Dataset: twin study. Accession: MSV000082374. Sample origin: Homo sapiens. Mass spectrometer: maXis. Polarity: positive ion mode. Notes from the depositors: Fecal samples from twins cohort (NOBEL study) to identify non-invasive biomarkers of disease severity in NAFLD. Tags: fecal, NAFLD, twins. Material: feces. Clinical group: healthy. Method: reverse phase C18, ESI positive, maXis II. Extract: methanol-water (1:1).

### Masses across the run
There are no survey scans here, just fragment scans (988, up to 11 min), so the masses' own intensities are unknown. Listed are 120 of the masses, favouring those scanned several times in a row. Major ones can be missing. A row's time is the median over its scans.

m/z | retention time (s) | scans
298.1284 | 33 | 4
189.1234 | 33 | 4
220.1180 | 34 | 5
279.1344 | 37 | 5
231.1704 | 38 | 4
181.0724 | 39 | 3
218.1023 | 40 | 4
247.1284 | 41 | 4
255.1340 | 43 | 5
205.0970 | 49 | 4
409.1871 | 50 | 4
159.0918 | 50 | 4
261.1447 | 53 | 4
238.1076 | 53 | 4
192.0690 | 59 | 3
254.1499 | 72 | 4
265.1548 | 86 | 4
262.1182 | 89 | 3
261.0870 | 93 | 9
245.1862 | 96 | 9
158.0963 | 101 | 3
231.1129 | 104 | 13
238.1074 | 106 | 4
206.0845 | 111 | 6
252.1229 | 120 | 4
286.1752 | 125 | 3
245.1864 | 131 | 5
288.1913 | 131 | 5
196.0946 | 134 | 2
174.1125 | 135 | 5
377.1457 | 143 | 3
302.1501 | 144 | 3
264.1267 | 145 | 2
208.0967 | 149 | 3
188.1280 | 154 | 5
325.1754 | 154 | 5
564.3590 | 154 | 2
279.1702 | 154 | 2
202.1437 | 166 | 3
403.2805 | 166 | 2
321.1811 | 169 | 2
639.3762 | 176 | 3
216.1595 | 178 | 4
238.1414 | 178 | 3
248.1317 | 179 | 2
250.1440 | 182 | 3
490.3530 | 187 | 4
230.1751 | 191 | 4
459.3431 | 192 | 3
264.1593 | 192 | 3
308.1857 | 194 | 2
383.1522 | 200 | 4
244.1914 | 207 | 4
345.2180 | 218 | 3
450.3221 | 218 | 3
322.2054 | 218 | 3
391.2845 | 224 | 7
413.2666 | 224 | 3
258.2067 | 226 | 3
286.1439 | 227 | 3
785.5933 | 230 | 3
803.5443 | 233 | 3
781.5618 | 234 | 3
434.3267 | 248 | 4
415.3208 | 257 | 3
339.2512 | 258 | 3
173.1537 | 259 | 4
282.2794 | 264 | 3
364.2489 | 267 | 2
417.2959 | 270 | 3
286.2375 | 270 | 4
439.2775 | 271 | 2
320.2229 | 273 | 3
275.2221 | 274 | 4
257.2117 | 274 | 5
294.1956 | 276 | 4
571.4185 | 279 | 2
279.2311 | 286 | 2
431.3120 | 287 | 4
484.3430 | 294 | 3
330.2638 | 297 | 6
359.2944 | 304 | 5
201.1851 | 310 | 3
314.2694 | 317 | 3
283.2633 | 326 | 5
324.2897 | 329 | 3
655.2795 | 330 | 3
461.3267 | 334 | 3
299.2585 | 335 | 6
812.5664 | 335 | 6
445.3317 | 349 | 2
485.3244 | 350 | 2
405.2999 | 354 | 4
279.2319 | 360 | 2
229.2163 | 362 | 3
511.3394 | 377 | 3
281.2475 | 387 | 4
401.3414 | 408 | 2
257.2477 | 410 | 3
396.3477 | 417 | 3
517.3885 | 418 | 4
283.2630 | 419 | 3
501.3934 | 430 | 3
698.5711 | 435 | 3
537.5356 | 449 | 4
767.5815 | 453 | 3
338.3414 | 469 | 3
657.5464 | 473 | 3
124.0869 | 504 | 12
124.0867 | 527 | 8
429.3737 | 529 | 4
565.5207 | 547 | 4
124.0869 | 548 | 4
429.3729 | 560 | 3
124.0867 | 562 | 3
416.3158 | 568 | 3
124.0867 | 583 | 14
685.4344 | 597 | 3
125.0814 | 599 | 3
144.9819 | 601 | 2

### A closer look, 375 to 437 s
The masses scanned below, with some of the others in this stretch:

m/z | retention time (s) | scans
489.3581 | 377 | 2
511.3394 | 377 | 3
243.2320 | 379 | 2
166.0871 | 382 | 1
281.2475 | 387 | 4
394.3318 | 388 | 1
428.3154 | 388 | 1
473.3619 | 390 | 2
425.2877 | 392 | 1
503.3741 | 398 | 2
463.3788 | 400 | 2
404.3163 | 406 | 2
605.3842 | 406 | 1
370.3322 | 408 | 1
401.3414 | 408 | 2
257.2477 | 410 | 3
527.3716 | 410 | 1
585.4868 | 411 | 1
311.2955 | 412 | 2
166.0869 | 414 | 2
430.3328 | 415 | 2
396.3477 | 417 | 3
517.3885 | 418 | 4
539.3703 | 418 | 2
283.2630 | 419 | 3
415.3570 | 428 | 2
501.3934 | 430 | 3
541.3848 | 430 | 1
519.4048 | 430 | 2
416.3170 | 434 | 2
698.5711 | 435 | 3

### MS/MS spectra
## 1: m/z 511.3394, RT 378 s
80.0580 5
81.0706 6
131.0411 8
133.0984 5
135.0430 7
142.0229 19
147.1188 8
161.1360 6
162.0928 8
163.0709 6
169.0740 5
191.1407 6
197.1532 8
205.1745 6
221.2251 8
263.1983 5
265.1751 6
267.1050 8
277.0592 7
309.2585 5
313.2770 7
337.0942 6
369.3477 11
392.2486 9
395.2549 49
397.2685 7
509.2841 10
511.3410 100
Tentative composition C30H48NaO5+.
Peak formulas, by exact mass: m/z 81.0706 C6H9+; m/z 135.0430 C8H7O2+; m/z 191.1407 C11H20NaO+; m/z 197.1532 C12H21O2+; m/z 263.1983 C15H28NaO2+; m/z 309.2585 C23H33+; m/z 395.2549 C24H36NaO3+; m/z 511.3410 precursor

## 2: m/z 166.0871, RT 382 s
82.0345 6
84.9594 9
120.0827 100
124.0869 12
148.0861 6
Mass differences fit CH2O2 to 120.0827.

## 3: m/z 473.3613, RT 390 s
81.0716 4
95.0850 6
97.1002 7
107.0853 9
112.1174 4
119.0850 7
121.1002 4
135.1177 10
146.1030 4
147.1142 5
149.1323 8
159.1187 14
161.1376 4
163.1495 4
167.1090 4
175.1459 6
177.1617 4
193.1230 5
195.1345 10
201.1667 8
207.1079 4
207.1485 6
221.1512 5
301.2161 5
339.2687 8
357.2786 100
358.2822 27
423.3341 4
Tentative composition C30H49O4+.
Peak formulas, by exact mass: m/z 95.0850 C7H11+; m/z 97.1002 C7H13+; m/z 107.0853 C8H11+; m/z 119.0850 C9H11+; m/z 135.1177 C10H15+; m/z 149.1323 C11H17+; m/z 193.1230 C12H17O2+; m/z 301.2161 C20H29O2+; m/z 339.2687 C24H35O+; m/z 357.2786 C24H37O2+

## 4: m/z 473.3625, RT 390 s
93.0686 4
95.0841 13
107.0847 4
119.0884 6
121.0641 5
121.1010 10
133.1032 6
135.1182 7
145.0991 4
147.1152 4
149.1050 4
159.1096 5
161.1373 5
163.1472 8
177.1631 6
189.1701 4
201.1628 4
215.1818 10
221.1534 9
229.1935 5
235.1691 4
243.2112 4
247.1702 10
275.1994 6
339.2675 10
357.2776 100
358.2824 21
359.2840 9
Composition C30H49O4+; not identified further.
Peak formulas, by exact mass: m/z 107.0847 C8H11+; m/z 121.0641 C8H9O+; m/z 121.1010 C9H13+; m/z 163.1472 C12H19+; m/z 177.1631 C13H21+; m/z 201.1628 C15H21+; m/z 221.1534 C14H21O2+; m/z 235.1691 C15H23O2+; m/z 243.2112 C18H27+; m/z 275.1994 C18H27O2+; m/z 339.2675 C24H35O+; m/z 357.2776 C24H37O2+

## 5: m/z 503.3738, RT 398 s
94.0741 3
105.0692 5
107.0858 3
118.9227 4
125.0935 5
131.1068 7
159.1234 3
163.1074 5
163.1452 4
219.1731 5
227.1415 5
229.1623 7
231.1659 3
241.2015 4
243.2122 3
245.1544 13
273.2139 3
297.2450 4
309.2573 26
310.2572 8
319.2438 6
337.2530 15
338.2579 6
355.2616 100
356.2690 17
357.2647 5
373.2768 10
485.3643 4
Tentative composition C31H51O5+.
Peak formulas, by exact mass: m/z 105.0692 C8H9+; m/z 131.1068 C7H15O2+; m/z 245.1544 C16H21O2+; m/z 309.2573 C23H33+; m/z 355.2616 C24H35O2+

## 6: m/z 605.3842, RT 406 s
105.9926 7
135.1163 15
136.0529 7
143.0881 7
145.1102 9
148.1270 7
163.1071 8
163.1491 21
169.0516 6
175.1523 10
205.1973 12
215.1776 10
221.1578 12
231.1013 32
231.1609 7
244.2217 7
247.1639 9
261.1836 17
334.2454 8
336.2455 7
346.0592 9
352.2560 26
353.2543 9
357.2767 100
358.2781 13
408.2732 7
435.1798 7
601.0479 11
Tentative composition C38H53O6+. A better scan would help confirm this.

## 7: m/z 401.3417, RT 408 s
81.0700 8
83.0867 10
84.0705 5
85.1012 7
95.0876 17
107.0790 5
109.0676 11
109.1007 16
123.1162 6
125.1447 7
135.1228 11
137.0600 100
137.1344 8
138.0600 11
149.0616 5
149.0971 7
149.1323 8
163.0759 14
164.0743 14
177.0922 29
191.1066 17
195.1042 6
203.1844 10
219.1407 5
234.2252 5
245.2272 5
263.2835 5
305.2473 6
Composition C27H45O2+; not identified further.
Ranked candidates for C27H44O2 [M+H]+: 0.34 2,8-dimethyl-2-(4,8,12-trimethyltridecyl)chromen-6-ol, Cc1cc(O)cc2c1OC(C)(CCCC(C)CCCC(C)CCCC(C)C)C=C2; 0.10 CC(=CCCC1(C)CCc2cc(O)cc(C)c2O1)CCCC(C)CCCC(C)C; 0.10 CC(C)=CCCC(C)CCCC(C)CCCC1(C)CCc2cc(O)cc(C)c2O1; 0.07 CC(=CCCC(C)CCCC1(C)CCc2cc(O)cc(C)c2O1)CCCC(C)C; 0.39 none of these
Peak formulas, by exact mass: m/z 81.0700 C6H9+; m/z 85.1012 C6H13+; m/z 109.1007 C8H13+; m/z 123.1162 C9H15+; m/z 137.0600 C8H9O2+; m/z 149.1323 C11H17+; m/z 163.0759 C10H11O2+; m/z 191.1066 C12H15O2+; m/z 245.2272 C18H29+; m/z 305.2473 C20H33O2+ (C7H12 lost)

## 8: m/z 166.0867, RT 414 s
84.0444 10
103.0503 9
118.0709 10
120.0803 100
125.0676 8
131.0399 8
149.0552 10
Composition C9H12NO2+; not identified further. May be an in-source fragment.
Peak formulas, by exact mass: m/z 84.0444 C4H6NO+ (C5H6O lost); m/z 120.0803 C8H10N+ (CH2O2 lost)

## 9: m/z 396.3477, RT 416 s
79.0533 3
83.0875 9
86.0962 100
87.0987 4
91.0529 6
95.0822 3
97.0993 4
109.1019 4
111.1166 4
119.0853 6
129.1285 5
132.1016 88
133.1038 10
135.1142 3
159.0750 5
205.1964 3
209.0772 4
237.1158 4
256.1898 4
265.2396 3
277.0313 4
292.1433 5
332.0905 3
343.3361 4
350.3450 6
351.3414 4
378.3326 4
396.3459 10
Tentatively the lipid FA 18:1 amide of leucine (C24H45NO3, [M+H]+). A better scan would help confirm this.
Peak formulas, by exact mass: m/z 86.0962 C5H12N+; m/z 111.1166 C8H15+; m/z 119.0853 C9H11+; m/z 132.1016 C6H14NO2+; m/z 256.1898 C14H26NO3+; m/z 396.3459 precursor

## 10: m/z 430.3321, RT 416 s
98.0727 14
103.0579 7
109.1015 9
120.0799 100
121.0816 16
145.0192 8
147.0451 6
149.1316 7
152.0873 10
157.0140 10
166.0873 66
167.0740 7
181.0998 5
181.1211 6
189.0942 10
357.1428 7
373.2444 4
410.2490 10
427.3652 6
Composition C27H44NO3+; not identified further. A better scan would help confirm this.
Peak formulas, by exact mass: m/z 109.1015 C8H13+; m/z 120.0799 C8H10N+; m/z 149.1316 C11H17+

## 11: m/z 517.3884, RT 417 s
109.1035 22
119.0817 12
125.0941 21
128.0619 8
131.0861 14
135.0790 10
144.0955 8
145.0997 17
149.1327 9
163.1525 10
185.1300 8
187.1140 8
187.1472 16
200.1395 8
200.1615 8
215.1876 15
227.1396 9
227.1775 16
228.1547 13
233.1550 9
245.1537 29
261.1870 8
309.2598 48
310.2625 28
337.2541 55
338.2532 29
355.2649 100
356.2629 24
Composition C32H53O5+; not identified further.

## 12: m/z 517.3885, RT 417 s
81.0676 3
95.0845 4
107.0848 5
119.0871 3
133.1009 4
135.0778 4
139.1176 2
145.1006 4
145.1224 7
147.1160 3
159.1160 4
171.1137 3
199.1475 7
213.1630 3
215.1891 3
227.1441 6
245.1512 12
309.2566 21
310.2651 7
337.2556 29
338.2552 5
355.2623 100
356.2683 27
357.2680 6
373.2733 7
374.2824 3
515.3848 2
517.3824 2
Tentative composition C32H53O5+. Likely class: Steroids and steroid derivatives.
Peak formulas, by exact mass: m/z 107.0848 C8H11+; m/z 133.1009 C10H13+; m/z 145.1006 C11H13+; m/z 145.1224 C8H17O2+; m/z 199.1475 C15H19+; m/z 309.2566 C23H33+; m/z 355.2623 C24H35O2+; m/z 373.2733 C24H37O3+

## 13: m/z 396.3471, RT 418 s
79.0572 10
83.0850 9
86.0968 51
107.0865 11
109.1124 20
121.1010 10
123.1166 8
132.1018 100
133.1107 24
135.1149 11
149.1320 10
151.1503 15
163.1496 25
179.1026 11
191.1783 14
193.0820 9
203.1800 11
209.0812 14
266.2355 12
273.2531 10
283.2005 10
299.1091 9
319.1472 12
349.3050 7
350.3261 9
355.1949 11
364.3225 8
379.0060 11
Probably FA 18:1 amide of leucine, C24H45NO3, as [M+H]+.
Peak formulas, by exact mass: m/z 83.0850 C6H11+; m/z 86.0968 C5H12N+; m/z 107.0865 C8H11+; m/z 121.1010 C9H13+; m/z 123.1166 C9H15+; m/z 132.1018 C6H14NO2+; m/z 149.1320 C11H17+; m/z 203.1800 C15H23+

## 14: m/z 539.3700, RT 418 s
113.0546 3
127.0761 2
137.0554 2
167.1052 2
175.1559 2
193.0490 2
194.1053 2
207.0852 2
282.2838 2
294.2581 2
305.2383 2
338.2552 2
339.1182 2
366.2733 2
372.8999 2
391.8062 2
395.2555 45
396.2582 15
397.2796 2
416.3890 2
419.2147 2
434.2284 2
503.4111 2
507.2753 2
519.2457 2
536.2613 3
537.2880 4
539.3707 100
Tentative composition C32H52NaO5+. This ion alone may not settle the call.
Peak formulas, by exact mass: m/z 127.0761 C7H11O2+; m/z 193.0490 C10H9O4+; m/z 395.2555 C24H36NaO3+; m/z 539.3707 precursor

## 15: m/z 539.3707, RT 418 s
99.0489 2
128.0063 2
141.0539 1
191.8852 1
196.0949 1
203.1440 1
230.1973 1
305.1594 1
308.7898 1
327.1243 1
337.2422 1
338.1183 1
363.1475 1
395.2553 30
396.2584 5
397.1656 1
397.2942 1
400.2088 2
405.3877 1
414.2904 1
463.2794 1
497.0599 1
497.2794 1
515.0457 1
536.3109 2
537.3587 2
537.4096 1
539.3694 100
Tentative composition C32H52NaO5+. This ion alone may not settle the call.
Peak formulas, by exact mass: m/z 141.0539 C7H9O3+; m/z 395.2553 C24H36NaO3+; m/z 539.3694 precursor

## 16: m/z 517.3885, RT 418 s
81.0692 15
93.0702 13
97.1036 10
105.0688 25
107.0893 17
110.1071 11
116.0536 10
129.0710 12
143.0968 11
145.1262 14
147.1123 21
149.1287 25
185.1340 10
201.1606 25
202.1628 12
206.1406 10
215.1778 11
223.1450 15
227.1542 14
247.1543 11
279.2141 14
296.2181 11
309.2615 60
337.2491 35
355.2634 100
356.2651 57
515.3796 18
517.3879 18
Tentative composition C32H53O5+. Much of the strong signal is not assigned to this ion.

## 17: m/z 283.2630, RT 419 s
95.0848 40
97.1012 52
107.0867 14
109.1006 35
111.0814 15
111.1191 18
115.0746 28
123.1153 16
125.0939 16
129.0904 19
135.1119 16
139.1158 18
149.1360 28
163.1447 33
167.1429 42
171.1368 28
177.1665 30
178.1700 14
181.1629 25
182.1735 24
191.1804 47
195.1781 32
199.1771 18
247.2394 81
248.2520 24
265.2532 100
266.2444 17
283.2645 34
Composition C18H35O2+; not identified further.

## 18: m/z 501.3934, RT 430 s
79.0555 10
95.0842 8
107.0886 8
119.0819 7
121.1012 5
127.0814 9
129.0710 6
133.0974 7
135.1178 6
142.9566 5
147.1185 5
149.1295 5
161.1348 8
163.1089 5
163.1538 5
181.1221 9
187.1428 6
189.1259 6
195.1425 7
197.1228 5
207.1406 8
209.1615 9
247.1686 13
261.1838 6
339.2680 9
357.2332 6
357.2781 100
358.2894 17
Composition C32H53O4+; not identified further.
Peak formulas, by exact mass: m/z 121.1012 C9H13+; m/z 181.1221 C11H17O2+; m/z 247.1686 C16H23O2+; m/z 261.1838 C17H25O2+; m/z 339.2680 C24H35O+; m/z 357.2781 C24H37O2+

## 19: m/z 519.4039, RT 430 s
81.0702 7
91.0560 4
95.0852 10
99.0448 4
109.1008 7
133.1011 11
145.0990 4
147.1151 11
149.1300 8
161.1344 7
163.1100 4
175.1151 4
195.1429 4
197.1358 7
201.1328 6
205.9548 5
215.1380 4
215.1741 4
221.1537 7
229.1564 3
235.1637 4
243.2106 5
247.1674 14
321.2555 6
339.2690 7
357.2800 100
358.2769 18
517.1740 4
Ion C32H55O5+, likely [M+H]+ of C32H54O5; structure open. Likely class: Steroids and steroid derivatives.
Ranked candidates for C32H54O5 [M+H]+: 0.39 CCCCCCCC(=O)OC1CCC2(C)C(CCC3C2CC(O)C2(C)C(C(C)CCC(=O)O)CCC32)C1; 0.06 CC(CCC(=O)O)C1CCC2C3CCC4CC(OC(=O)C(C)(C)C(C)(C)C)CCC4(C)C3CC(O)C12C; 0.55 none of these
Peak formulas, by exact mass: m/z 81.0702 C6H9+; m/z 95.0852 C7H11+; m/z 99.0448 C5H7O2+; m/z 109.1008 C8H13+; m/z 133.1011 C10H13+; m/z 221.1537 C14H21O2+; m/z 243.2106 C18H27+; m/z 357.2800 C24H37O2+

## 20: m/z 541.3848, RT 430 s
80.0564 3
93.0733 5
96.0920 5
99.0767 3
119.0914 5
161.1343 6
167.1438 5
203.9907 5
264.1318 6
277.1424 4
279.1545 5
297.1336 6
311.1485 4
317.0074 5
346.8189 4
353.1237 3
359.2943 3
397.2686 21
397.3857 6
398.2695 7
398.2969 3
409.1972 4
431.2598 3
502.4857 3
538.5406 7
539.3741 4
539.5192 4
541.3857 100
Appears at about the same time as scan 19, and together they fit one molecule, C32H54O5, as [M+H]+ there and [M+Na]+ here. So this ion is probably C32H54NaO5+.

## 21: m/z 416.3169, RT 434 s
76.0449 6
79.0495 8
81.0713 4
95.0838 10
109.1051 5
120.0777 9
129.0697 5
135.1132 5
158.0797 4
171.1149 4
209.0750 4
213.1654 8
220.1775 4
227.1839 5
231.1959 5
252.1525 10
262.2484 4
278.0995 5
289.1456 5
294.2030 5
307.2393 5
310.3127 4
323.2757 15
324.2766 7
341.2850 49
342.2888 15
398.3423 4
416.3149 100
Tentative composition C26H42NO3+. May be an in-source fragment.

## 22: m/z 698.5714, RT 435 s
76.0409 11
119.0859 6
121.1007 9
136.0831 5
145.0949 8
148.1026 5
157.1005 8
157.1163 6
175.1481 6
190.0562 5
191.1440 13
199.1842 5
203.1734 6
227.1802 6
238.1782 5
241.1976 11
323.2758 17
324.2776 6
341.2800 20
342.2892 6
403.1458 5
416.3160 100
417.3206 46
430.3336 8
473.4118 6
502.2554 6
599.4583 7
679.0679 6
Composition C44H76NO5+; not identified further. Likely class: Steroids and steroid derivatives.
Peak formulas, by exact mass: m/z 119.0859 C9H11+; m/z 121.1007 C9H13+; m/z 157.1005 C12H13+; m/z 175.1481 C13H19+; m/z 191.1440 C13H19O+; m/z 227.1802 C17H23+; m/z 416.3160 C26H42NO3+

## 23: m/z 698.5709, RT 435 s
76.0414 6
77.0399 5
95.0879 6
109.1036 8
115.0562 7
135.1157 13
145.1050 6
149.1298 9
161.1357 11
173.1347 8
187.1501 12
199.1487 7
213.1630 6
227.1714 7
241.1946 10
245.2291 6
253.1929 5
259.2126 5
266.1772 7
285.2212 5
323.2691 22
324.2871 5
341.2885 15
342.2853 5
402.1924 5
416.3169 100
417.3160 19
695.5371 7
Tentatively CCCCCCCCC=CCCCCCCCC(=O)OC1CCC2(C)C(CCC3C2CCC2(C)C(C(C)CCC(=O)NCC(=O)O)CCC32)C1 or a related isomer (C44H75NO5, [M+H]+).
Ranked candidates for C44H75NO5 [M+H]+: 0.40 CCCCCCCCC=CCCCCCCCC(=O)OC1CCC2(C)C(CCC3C2CCC2(C)C(C(C)CCC(=O)NCC(=O)O)CCC32)C1; 0.60 none of these
Peak formulas, by exact mass: m/z 199.1487 C15H19+; m/z 213.1630 C16H21+; m/z 241.1946 C18H25+; m/z 285.2212 C20H29O+; m/z 416.3169 C26H42NO3+

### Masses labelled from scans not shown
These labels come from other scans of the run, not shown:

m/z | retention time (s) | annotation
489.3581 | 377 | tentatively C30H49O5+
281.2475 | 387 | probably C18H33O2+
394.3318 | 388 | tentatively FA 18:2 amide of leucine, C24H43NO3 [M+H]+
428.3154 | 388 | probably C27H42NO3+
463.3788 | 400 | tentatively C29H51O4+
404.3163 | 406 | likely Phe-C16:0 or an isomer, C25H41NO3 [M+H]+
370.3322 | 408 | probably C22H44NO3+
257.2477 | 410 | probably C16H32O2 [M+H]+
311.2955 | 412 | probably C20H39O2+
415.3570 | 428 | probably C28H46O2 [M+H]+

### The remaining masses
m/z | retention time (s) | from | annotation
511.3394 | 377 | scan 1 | tentatively C30H48NaO5+
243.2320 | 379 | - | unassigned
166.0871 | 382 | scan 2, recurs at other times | unassigned (perhaps background, or a peak's tail)
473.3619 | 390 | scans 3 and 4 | tentatively C30H49O4+
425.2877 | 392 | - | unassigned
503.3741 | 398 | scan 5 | tentatively C31H51O5+
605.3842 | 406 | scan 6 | tentatively C38H53O6+
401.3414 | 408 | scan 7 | C27H45O2+
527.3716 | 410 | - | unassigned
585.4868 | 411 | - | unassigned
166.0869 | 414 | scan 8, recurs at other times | probably C9H12NO2+ (perhaps background, or a peak's tail)
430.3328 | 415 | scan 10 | probably C27H44NO3+
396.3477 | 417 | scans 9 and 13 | likely FA 18:1 amide of leucine, C24H45NO3 [M+H]+
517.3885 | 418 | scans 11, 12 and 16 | probably C32H53O5+
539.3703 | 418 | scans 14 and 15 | tentatively C32H52NaO5+
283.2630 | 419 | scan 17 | probably C18H35O2+
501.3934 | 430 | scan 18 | C32H53O4+
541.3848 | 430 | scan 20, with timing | probably [M+Na]+ of the molecule that gives 519.4048 (C32H54O5)
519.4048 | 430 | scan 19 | probably C32H54O5 [M+H]+
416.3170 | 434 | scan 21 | tentatively C26H42NO3+
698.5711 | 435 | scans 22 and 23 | tentatively CCCCCCCCC=CCCCCCCCC(=O)OC1CCC2(C)C(CCC3C2CCC2(C)C(C(C)CCC(=O)NCC(=O)O)CCC32)C1 or an isomer, C44H75NO5 [M+H]+

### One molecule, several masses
- At 430 s, 2 masses probably come from one molecule, C32H54O5: 519.4048 [M+H]+ and 541.3848 [M+Na]+.